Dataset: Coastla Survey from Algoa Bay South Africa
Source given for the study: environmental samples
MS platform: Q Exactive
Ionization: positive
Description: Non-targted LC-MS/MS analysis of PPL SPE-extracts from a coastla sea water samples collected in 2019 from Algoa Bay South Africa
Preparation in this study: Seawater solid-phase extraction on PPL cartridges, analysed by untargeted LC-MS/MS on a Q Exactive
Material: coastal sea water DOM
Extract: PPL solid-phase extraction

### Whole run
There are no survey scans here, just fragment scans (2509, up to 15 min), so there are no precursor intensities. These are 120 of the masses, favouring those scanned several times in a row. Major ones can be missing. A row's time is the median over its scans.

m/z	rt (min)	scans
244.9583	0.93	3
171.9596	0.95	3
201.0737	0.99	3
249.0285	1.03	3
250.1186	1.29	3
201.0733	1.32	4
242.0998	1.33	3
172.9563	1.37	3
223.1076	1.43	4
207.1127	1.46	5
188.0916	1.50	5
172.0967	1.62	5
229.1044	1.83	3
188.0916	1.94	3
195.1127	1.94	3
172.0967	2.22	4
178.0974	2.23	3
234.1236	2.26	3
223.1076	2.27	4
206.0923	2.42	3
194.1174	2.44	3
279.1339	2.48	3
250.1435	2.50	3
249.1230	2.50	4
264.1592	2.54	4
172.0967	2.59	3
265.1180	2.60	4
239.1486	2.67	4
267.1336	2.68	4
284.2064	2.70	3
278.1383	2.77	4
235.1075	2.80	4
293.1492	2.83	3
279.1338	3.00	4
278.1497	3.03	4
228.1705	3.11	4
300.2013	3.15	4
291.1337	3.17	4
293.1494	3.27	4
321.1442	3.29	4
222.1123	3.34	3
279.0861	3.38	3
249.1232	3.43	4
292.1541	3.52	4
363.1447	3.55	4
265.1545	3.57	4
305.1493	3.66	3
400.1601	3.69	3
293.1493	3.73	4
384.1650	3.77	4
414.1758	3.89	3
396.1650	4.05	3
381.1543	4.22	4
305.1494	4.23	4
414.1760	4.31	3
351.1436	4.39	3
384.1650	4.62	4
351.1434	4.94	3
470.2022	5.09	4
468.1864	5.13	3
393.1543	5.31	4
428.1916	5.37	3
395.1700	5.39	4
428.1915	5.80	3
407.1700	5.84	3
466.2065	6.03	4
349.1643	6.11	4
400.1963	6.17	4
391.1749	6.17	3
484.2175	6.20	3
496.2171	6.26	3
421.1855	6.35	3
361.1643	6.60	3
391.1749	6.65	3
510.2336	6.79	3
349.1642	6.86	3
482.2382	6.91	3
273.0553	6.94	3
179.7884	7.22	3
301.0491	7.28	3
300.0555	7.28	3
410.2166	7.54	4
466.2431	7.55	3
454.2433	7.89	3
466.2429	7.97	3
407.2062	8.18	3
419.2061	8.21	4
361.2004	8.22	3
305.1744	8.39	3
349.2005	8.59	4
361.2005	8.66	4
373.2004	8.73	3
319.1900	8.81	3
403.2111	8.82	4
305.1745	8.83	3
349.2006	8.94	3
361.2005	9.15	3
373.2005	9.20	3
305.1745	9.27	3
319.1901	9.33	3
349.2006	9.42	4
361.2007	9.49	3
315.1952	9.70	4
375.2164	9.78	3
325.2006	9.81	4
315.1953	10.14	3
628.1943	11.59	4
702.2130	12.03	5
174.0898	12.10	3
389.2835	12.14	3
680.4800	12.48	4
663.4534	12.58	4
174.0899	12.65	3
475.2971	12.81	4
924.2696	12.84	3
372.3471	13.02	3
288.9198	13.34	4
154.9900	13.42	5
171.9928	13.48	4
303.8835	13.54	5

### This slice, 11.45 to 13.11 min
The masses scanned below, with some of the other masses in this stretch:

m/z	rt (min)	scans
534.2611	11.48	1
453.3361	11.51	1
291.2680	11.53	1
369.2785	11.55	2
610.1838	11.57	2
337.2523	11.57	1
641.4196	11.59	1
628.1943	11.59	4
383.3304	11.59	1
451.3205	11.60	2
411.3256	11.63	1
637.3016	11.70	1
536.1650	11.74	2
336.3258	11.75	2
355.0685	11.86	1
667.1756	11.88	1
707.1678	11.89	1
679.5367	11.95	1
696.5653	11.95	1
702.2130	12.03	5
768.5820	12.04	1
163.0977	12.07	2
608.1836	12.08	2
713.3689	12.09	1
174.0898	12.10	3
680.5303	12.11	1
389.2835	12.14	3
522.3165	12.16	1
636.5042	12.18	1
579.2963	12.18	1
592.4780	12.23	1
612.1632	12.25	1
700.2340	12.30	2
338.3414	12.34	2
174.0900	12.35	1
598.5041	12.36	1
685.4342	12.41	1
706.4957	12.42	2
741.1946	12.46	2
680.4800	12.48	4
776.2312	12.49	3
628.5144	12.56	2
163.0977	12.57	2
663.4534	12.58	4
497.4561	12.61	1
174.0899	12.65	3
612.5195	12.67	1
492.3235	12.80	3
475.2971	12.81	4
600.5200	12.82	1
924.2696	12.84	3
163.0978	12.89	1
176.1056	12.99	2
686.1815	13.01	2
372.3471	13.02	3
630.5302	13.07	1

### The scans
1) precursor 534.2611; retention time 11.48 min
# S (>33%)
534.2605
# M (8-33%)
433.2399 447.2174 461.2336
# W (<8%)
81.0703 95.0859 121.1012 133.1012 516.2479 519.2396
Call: Ion C28H33FN7O3+; neutral C28H32FN7O3, RDBE 16; structure open.
Peaks: 81.0703 C6H9+ | 95.0859 C7H11+ | 433.2399 C26H30FN4O+ | 519.2396 C27H30FN7O3+• | 534.2605 C28H33FN7O3+ precursor

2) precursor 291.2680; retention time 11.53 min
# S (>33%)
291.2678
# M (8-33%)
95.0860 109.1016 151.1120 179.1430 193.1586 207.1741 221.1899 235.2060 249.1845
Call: Composition C20H35O+; not identified further.
Peaks: 95.0860 C7H11+ | 109.1016 C8H13+ | 151.1120 C10H15O+ | 179.1430 C12H19O+ | 193.1586 C13H21O+ loss of C7H14 | 207.1741 C14H23O+ loss of C6H12 | 221.1899 C15H25O+ loss of C5H10 | 235.2060 C16H27O+ loss of C4H8 | 291.2678 C20H35O+ precursor

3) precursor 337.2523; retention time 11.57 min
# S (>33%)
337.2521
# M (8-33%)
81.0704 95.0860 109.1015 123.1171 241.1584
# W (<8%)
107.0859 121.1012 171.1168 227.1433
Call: Ion formula probably C24H33O+.
Peaks: 81.0704 C6H9+ | 95.0860 C7H11+ | 107.0859 C8H11+ | 109.1015 C8H13+ | 123.1171 C9H15+ | 171.1168 C13H15+ | 227.1433 C16H19O+ | 241.1584 C17H21O+ loss of C7H12 | 337.2521 C24H33O+ precursor

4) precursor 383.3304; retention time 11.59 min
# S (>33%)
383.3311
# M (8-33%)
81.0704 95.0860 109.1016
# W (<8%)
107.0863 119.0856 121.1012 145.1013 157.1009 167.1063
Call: Composition C27H43O+; not identified further.
Peaks: 81.0704 C6H9+ | 95.0860 C7H11+ | 107.0863 C8H11+ | 109.1016 C8H13+ | 119.0856 C9H11+ | 383.3311 C27H43O+ precursor
Chance of each structure: CC(C)CCCC(C)C1CCC2C3=CC=C4CC(=O)CCC4(C)C3CCC21C as [M+H]+: 0.16 | alfacalcidol, C=C1C(=CC=C2CCCC3(C)C2CCC3C(C)CCCC(C)C)CC(O)CC1O as [M+H-H2O]+: 0.11 | something else: 0.73

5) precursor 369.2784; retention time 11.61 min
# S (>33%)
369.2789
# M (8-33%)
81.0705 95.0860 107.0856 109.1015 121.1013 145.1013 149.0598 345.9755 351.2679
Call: Composition C25H37O2+; not identified further.
Peaks: 81.0705 C6H9+ | 95.0860 C7H11+ | 107.0856 C8H11+ | 109.1015 C8H13+ | 149.0598 C9H9O2+ | 351.2679 C25H35O+ loss of H2O | 369.2789 C25H37O2+ precursor
Chance of each structure: Variecolin, C=C(C)C1CCC2(C)CCC3(C)CC4C(C)CC(=O)C4C(C=O)=CCC3C12 as [M+H]+: 0.06 | CC1=CCC2(C)C(=O)C3OCC(C)C3C2CC=C(C)C(O)CCC(C)=CCC1 as [M+H-H2O]+: 0.06 | something else: 0.88

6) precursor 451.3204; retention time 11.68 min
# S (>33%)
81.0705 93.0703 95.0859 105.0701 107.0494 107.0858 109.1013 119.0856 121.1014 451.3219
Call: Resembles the [M+H-H2O]+ spectrum of enoxolone (CC1(C(=O)O)CCC2(C)CCC3(C)C(=CC(=O)C4C5(C)CCC(O)C(C)(C)C5CCC43C)C2C1, m/z 453.3363); the precursor differs by -H2. Ion formula C30H43O3+. The link is tentative.
Peaks: 81.0705 C6H9+ | 93.0703 C7H9+ | 95.0859 C7H11+ | 105.0701 C8H9+ | 107.0494 C7H7O+ | 107.0858 C8H11+ | 109.1013 C8H13+ | 119.0856 C9H11+ | 451.3219 C30H43O3+ precursor

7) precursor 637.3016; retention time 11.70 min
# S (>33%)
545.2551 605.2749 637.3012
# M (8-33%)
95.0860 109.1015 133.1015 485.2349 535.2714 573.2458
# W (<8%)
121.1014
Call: Ion C37H41N4O6+, likely [M+H]+ of C37H40N4O6; structure open. Likely class: Tetrapyrroles and derivatives.
Peaks: 95.0860 C7H11+ | 109.1015 C8H13+ | 485.2349 C32H29N4O+ | 535.2714 C33H35N4O3+ | 545.2551 C34H33N4O3+ loss of C3H8O3 | 605.2749 C36H37N4O5+ loss of CH4O | 637.3012 C37H41N4O6+ precursor

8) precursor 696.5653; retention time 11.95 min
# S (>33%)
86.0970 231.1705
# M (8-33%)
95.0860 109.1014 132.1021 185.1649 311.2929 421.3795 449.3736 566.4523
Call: Ion C38H74N5O6+, likely [M+NH4]+ of C38H70N4O6; structure open.
Peaks: 86.0970 C5H12N+ | 95.0860 C7H11+ | 109.1014 C8H13+ | 132.1021 C6H14NO2+ | 185.1649 C10H21N2O+ | 231.1705 C11H23N2O3+ | 421.3795 C26H49N2O2+ | 449.3736 C27H49N2O3+ | 566.4523 C32H60N3O5+

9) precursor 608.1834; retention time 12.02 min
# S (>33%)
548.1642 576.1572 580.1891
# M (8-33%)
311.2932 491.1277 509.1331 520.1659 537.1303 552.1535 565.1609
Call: Losses from the precursor: CO to 580.1891, CH4O to 576.1572, C2H4O2 to 548.1642. Formula: undetermined. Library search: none.

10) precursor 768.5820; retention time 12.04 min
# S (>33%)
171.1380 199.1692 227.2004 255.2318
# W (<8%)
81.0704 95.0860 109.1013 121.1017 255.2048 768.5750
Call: Ion C40H82NO12+, likely [M+NH4]+ of C40H78O12; structure open. Likely class: Glycerolipids.
Peaks: 95.0860 C7H11+ | 171.1380 C10H19O2+ | 199.1692 C12H23O2+ | 227.2004 C14H27O2+ | 255.2318 C16H31O2+ | 768.5750 C40H82NO12+ precursor
Chance of each structure for C40H78O12 [M+NH4]+: CCCCCCCCCCCC(=O)OCCOCCOCCOCCOCCOCCOCCOCCOCCOC(=O)CCCCCCCCC: 0.44 | CCCCCCCCCCCCCC(=O)OCCOCCOCCOCCOCCOCCOCCOCCOCCOC(=O)CCCCCCC (in silico): 0.08 | something else: 0.48

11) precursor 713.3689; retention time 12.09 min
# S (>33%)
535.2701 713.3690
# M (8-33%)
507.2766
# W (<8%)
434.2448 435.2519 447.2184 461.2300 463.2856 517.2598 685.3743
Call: Ranked ion formulas (unconfirmed): C44H49N4O5+, score 0.08. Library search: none.

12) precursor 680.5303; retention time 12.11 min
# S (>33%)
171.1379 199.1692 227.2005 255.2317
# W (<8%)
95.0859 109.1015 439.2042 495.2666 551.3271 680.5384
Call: Ion C36H74NO10+, likely [M+NH4]+ of C36H70O10; structure open. Likely class: Fatty Acyls.
Peaks: 171.1379 C10H19O2+ | 199.1692 C12H23O2+ | 227.2005 C14H27O2+ | 255.2317 C16H31O2+ | 680.5384 C36H74NO10+ precursor
Chance of each structure for C36H70O10 [M+NH4]+: CCCCCCCCCCCC(=O)OCCOCCOCCOCCOCCOCCOCCOC(=O)CCCCCCCCC: 0.50 | CCCCCCCCCCCCCC(=O)OCCOCCOCCOCCOCCOCCOCCOC(=O)CCCCCCC (in silico): 0.06 | something else: 0.44

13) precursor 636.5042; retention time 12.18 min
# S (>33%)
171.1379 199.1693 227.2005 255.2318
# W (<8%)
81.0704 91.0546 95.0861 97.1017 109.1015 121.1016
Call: [M+NH4]+ of C34H66O9; probably CCCCCCCCCCCC(=O)OCCOCCOCCOCCOCCOCCOC(=O)CCCCCCCCC or a near isomer.
Peaks: 81.0704 C6H9+ | 95.0861 C7H11+ | 109.1015 C8H13+ | 171.1379 C10H19O2+ | 199.1693 C12H23O2+ | 227.2005 C14H27O2+ | 255.2318 C16H31O2+

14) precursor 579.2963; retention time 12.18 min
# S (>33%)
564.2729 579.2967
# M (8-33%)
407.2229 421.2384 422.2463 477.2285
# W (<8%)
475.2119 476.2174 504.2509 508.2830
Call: Ion C35H39N4O4+, likely [M+H]+ of C35H38N4O4; structure open. Likely class: Tetrapyrroles and derivatives.
Peaks: 475.2119 C30H27N4O2+ | 477.2285 C30H29N4O2+ | 564.2729 C34H36N4O4+• | 579.2967 C35H39N4O4+ precursor
Chance of each structure for C35H38N4O4 [M+H]+: CCC1=C(C)C2=NC1=CC1=C(C)C3=C(O)CC(=C4NC(=C(C)C5=NC(=C2)C(C(C)=O)=C5C)C(C)C4CCC(=O)OC)C3=N1: 0.13 | CCC(O)=C1C2=NC(=C1C)C=C1NC(=C3CC(=O)C4=C(C)C(=CC5=NC(=C2)C(C)=C5CC)N=C34)C(CCC(=O)OC)C1C: 0.06 | something else: 0.81

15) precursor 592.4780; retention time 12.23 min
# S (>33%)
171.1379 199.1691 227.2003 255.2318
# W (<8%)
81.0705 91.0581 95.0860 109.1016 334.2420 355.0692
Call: Ion C32H66NO8+, likely [M+NH4]+ of C32H62O8; structure open.
Peaks: 95.0860 C7H11+ | 171.1379 C10H19O2+ | 199.1691 C12H23O2+ | 227.2003 C14H27O2+ | 255.2318 C16H31O2+
Chance of each structure for C32H62O8 [M+NH4]+: CCCCCCCCCCCCCC(=O)OCCOCCOCCOCCOCCOC(=O)CCCCCCC (in silico): 0.20 | CCCCCCCCCCCC(=O)OCCOCCOCCOCCOCCOC(=O)CCCCCCCCC: 0.04 | something else: 0.76

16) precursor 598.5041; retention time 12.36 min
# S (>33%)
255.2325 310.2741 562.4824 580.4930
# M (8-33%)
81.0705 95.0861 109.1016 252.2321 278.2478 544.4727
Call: Ion formula probably C35H68NO6+.
Peaks: 81.0705 C6H9+ | 95.0861 C7H11+ | 109.1016 C8H13+ | 252.2321 C16H30NO+ | 255.2325 C16H31O2+ | 278.2478 C18H32NO+ | 310.2741 C19H36NO2+ | 544.4727 C35H62NO3+ loss of 3 H2O | 562.4824 C35H64NO4+ loss of 2 H2O | 580.4930 C35H66NO5+ loss of H2O

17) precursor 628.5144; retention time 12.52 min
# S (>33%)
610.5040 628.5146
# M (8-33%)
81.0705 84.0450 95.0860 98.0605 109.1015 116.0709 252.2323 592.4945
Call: Ion C36H70NO7+, likely [M+H]+ of C36H69NO7; structure open.
Peaks: 81.0705 C6H9+ | 84.0450 C4H6NO+ | 95.0860 C7H11+ | 98.0605 C5H8NO+ | 109.1015 C8H13+ | 116.0709 C5H10NO2+ | 252.2323 C16H30NO+ | 592.4945 C36H66NO5+ loss of 2 H2O | 610.5040 C36H68NO6+ loss of H2O | 628.5146 C36H70NO7+ precursor

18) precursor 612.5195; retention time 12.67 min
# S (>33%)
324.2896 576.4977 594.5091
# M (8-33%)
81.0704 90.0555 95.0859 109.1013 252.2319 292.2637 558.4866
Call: Ion formula probably C36H70NO6+.
Peaks: 81.0704 C6H9+ | 90.0555 C3H8NO2+ | 95.0859 C7H11+ | 109.1013 C8H13+ | 252.2319 C16H30NO+ | 292.2637 C19H34NO+ | 324.2896 C20H38NO2+ | 576.4977 C36H66NO4+ loss of 2 H2O | 594.5091 C36H68NO5+ loss of H2O

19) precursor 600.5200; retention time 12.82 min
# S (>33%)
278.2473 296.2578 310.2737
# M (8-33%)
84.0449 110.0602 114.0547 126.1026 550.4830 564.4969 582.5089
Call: A weak lead: Cer 35:1;O5, C35H69NO6, [M+H]+.
Peaks: 84.0449 C4H6NO+ | 110.0602 C6H8NO+ | 114.0547 C5H8NO2+ | 278.2473 C18H32NO+ | 296.2578 C18H34NO2+ | 310.2737 C19H36NO2+ | 550.4830 C34H64NO4+ | 582.5089 C35H68NO5+ loss of H2O

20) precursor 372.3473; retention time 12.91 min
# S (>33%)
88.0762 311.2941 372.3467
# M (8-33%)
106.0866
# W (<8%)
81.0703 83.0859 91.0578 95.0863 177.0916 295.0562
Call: Ion C22H46NO3+, likely [M+H]+ of C22H45NO3; structure open. Likely class: Fatty Acyls.
Peaks: 88.0762 C4H10NO+ | 106.0866 C4H12NO2+ | 311.2941 C20H39O2+ loss of C2H7NO | 372.3467 C22H46NO3+ precursor
Chance of each structure for C22H45NO3 [M+H]+: N,N-bis(2-hydroxyethyl)octadecanamide, CCCCCCCCCCCCCCCCCC(=O)N(CCO)CCO: 0.19 | 2-(2-hydroxyethylamino)ethyl octadecanoate, CCCCCCCCCCCCCCCCCC(=O)OCCNCCO: 0.19 | something else: 0.62

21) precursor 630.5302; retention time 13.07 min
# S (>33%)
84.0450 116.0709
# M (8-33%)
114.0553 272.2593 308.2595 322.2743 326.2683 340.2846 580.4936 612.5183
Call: Ion C36H72NO7+, likely [M+H]+ of C36H71NO7; structure open.
Peaks: 84.0450 C4H6NO+ | 114.0553 C5H8NO2+ | 116.0709 C5H10NO2+ | 272.2593 C16H34NO2+ | 308.2595 C19H34NO2+ | 322.2743 C20H36NO2+ | 326.2683 C19H36NO3+ | 340.2846 C20H38NO3+ | 580.4936 C35H66NO5+

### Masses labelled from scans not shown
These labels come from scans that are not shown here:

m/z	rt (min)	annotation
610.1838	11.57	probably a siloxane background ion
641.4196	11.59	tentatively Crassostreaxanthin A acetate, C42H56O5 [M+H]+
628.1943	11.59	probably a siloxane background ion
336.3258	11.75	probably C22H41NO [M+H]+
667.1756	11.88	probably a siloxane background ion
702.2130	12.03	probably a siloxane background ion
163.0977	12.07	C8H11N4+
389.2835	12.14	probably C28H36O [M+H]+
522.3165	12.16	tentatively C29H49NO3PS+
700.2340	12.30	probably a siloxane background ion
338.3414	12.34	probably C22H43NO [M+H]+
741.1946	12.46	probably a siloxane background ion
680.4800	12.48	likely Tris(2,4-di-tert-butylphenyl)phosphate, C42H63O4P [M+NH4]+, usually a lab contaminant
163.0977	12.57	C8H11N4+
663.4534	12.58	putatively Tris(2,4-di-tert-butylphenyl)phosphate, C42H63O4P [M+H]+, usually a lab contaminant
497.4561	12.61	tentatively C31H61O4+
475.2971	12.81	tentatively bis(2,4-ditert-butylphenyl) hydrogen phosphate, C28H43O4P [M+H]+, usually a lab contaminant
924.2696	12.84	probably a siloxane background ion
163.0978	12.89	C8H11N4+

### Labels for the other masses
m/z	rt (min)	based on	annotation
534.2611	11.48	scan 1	C28H33FN7O3+
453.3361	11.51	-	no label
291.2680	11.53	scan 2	C20H35O+
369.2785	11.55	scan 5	C25H37O2+
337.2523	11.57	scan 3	tentatively C24H33O+
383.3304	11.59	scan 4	C27H43O+
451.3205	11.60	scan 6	C30H43O3+
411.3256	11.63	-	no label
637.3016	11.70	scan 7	probably C37H40N4O6 [M+H]+
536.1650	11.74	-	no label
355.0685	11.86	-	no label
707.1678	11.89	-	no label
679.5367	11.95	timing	probably [M+H]+ of the molecule that gives 696.5653 (C38H70N4O6)
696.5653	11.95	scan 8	probably C38H70N4O6 [M+NH4]+
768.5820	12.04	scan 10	probably C40H78O12 [M+NH4]+
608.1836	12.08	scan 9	no label
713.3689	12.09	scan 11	no label
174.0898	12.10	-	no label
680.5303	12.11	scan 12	probably C36H70O10 [M+NH4]+
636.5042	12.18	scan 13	likely CCCCCCCCCCCC(=O)OCCOCCOCCOCCOCCOCCOC(=O)CCCCCCCCC or an isomer, C34H66O9 [M+NH4]+, usually a lab contaminant
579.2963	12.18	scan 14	probably C35H38N4O4 [M+H]+
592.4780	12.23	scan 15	probably C32H62O8 [M+NH4]+
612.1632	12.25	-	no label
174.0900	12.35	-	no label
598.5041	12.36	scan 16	tentatively C35H68NO6+
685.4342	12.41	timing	probably [M+Na]+ of the molecule that gives 680.4800 (likely Tris(2,4-di-tert-butylphenyl)phosphate), usually a lab contaminant
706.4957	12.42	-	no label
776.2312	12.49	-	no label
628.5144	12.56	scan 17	probably C36H69NO7 [M+H]+
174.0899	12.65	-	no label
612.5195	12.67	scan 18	tentatively C36H70NO6+
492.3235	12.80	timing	probably [M+NH4]+ of the molecule that gives 475.2971 (C28H43O4P), usually a lab contaminant
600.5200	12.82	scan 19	tentatively Cer 35:1;O5, C35H69NO6 [M+H]+
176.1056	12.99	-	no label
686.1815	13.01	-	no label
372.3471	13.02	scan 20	probably C22H45NO3 [M+H]+
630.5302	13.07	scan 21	probably C36H71NO7 [M+H]+

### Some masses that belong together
- At 11.95 min, 2 masses probably come from one molecule, C38H70N4O6: 696.5653 [M+NH4]+ and 679.5367 [M+H]+.
- At 12.48 min, 2 masses probably come from one molecule, likely Tris(2,4-di-tert-butylphenyl)phosphate (C42H63O4P), usually a lab contaminant: 680.4800 [M+NH4]+ and 685.4342 [M+Na]+.
- At 12.81 min, 2 masses probably come from one molecule, tentatively bis(2,4-ditert-butylphenyl) hydrogen phosphate (C28H43O4P), usually a lab contaminant: 475.2971 [M+H]+ and 492.3235 [M+NH4]+.